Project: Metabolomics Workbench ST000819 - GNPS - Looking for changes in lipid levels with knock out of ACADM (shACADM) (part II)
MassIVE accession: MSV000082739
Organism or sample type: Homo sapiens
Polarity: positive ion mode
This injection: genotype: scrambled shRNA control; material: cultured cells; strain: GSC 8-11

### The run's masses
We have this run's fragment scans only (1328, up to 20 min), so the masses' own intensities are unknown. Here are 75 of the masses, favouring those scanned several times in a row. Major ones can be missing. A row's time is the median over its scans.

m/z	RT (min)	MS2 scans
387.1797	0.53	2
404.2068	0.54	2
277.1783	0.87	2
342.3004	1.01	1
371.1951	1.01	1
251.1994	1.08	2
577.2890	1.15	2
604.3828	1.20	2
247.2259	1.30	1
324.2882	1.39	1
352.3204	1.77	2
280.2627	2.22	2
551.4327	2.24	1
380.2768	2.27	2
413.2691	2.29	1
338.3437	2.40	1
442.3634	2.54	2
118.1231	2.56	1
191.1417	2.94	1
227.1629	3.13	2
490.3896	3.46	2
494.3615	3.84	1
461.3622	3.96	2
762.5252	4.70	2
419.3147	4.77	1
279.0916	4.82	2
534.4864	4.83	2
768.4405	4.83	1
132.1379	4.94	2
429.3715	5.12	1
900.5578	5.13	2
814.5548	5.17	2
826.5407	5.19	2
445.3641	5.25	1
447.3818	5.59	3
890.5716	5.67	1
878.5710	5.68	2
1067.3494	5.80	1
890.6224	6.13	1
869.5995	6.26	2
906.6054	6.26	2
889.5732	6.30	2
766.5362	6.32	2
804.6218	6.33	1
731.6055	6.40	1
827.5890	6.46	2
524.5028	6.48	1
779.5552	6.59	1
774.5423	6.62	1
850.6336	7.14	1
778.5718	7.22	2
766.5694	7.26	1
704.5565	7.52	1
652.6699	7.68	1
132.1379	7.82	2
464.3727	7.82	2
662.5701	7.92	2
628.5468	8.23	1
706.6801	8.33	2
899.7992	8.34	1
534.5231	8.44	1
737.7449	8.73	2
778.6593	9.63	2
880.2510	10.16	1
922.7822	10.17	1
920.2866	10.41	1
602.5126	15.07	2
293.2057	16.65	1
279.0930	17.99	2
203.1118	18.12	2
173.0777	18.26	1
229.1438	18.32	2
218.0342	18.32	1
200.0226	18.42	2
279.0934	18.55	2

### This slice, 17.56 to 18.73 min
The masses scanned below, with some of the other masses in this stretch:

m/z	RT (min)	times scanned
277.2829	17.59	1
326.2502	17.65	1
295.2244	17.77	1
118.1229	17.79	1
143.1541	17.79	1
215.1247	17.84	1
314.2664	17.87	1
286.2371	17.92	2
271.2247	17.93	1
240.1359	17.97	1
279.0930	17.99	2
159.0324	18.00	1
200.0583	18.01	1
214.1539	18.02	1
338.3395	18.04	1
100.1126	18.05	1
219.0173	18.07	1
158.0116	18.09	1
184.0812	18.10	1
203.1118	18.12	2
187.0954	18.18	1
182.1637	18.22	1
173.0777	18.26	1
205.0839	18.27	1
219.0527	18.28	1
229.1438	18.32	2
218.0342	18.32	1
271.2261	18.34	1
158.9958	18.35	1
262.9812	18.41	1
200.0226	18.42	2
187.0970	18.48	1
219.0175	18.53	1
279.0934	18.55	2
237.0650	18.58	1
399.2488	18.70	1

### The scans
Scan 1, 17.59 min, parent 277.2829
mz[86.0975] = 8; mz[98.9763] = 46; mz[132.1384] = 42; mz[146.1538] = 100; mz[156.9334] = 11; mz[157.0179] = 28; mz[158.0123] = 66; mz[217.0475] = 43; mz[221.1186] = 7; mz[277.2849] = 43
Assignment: By mass alone: 146.1538 C8H20NO+, 132.1384 C7H18NO+.

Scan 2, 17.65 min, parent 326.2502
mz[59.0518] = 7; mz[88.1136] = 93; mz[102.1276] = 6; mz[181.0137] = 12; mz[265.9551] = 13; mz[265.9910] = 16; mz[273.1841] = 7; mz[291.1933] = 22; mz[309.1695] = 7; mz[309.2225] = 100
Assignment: By mass alone: 102.1276 C6H16N+.

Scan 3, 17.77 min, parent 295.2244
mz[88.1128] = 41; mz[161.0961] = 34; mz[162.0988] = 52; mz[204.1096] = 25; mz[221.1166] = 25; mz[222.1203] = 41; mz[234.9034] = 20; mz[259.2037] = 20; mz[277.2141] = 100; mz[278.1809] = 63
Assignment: Losses from the precursor: H2O to 277.2141, 2 H2O to 259.2037. By mass alone: 88.1128 C5H14N+.

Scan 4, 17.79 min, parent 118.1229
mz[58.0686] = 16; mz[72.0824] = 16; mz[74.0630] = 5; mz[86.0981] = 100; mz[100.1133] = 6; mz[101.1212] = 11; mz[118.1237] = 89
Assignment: Losses from the precursor: CH4O to 86.0981, C2H6O to 72.0824. By mass alone: 100.1133 C6H14N+.

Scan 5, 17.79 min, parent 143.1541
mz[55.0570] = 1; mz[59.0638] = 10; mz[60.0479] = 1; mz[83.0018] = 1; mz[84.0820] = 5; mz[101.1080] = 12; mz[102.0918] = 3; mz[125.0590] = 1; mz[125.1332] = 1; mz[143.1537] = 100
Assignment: Ion C8H19N2+, likely [M+H]+ of C8H18N2; structure open. Class: Organonitrogen compounds.
Structure candidates for C8H18N2 [M+H]+, most likely first:
N,N'-di(propan-2-yl)ethene-1,2-diamine, CC(C)NC=CNC(C)C 0.06
N,N'-di(propan-2-yl)ethanimidamide, CC(=NC(C)C)NC(C)C 0.06
something else 0.88
Peak assignments:
84.0820 = C5H10N+
101.1080 = C5H13N2+
143.1537 = C8H19N2+ (precursor)

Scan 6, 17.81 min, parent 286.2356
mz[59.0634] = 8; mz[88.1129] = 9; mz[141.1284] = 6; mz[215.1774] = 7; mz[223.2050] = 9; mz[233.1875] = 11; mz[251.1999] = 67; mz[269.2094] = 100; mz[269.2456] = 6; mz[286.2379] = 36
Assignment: Tentative composition C16H32NO3+.
Peak assignments:
88.1129 = C5H14N+
141.1284 = C9H17O+
223.2050 = C15H27O+
251.1999 = C16H27O2+
269.2094 = C16H29O3+
286.2379 = C16H32NO3+ (precursor)

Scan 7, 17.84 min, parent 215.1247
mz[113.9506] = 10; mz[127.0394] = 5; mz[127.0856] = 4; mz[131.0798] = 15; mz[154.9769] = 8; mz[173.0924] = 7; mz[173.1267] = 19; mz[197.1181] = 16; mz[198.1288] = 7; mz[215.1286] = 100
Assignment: Not annotated.

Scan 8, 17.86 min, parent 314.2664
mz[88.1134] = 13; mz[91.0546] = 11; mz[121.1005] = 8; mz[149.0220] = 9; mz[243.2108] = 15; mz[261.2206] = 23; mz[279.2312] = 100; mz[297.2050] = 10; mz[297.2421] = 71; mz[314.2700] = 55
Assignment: Ion C18H36NO3+, likely [M+NH4]+ of C18H32O3; structure open.
Peak assignments:
91.0546 = C7H7+
121.1005 = C9H13+
243.2108 = C18H27+
261.2206 = C18H29O+
279.2312 = C18H31O2+
297.2421 = C18H33O3+
314.2700 = C18H36NO3+ (precursor)

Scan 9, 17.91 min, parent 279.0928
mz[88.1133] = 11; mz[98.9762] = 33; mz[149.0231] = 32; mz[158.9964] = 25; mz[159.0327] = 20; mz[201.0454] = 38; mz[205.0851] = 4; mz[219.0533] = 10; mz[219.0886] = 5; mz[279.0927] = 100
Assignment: [M+H]+ of C18H15OP: Triphenylphosphine oxide, O=P(c1ccccc1)(c1ccccc1)c1ccccc1, or an isomer much like it.

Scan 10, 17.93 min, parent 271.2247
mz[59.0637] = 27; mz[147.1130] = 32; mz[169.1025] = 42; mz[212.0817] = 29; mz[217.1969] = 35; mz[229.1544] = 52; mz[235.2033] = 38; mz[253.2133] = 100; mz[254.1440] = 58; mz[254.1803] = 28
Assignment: Losses from the precursor: H2O to 253.2133, 2 H2O to 235.2033.

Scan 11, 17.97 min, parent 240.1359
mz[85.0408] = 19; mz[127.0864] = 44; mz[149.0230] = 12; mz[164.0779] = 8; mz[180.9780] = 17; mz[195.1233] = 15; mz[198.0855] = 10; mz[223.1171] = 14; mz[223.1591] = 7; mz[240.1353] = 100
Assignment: By mass alone: 85.0408 C3H5N2O+.

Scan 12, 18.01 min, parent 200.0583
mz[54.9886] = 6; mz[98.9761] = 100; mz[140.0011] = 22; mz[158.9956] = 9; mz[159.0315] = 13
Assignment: Likely calcium adduct ion: CaC7H14NO3+.

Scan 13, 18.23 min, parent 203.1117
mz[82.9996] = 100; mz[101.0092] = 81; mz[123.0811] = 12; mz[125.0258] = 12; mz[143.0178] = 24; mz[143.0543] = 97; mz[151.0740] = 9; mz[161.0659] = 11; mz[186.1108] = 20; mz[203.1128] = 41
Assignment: Losses from the precursor: C3H6 to 161.0659.

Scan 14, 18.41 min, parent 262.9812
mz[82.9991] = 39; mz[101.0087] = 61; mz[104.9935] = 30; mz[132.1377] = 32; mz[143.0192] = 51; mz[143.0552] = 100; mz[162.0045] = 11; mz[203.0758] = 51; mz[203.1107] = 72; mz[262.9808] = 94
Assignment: No confident match or formula.

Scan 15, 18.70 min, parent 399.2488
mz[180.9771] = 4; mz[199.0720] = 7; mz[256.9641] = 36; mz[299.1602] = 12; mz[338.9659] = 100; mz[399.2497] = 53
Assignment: Tentative composition C18H40O7P+. Much of the strong signal is not assigned to this ion.

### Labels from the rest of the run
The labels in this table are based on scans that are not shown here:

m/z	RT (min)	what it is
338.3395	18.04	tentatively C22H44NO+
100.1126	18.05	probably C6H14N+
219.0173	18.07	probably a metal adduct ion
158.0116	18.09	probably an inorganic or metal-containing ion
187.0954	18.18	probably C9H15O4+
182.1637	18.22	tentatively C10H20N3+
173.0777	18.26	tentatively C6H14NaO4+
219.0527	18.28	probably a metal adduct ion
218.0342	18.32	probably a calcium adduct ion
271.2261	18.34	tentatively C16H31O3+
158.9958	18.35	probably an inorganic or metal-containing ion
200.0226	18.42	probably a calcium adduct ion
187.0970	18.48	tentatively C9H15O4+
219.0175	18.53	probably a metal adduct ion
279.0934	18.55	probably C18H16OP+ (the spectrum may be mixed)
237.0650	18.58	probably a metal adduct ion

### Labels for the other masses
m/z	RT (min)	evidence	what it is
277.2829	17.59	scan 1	no label
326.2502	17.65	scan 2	no label
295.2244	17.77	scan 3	no label
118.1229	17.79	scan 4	no label
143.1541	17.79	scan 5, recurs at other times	probably C8H18N2 [M+H]+ (perhaps background, or a peak's tail)
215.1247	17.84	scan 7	no label
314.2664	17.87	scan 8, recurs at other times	probably C18H32O3 [M+NH4]+ (perhaps background, or a peak's tail)
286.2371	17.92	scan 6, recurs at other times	tentatively C16H32NO3+ (perhaps background, or a peak's tail)
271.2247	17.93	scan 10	no label
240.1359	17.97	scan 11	no label
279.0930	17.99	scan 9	likely Triphenylphosphine oxide or an isomer, C18H15OP [M+H]+, usually a lab contaminant
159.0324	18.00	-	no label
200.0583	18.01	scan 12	probably a calcium adduct ion
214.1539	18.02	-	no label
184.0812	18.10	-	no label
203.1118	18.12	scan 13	no label
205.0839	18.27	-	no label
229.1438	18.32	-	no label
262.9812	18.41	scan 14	no label
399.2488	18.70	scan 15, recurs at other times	tentatively C18H40O7P+ (the spectrum may be mixed) (perhaps background, or a peak's tail)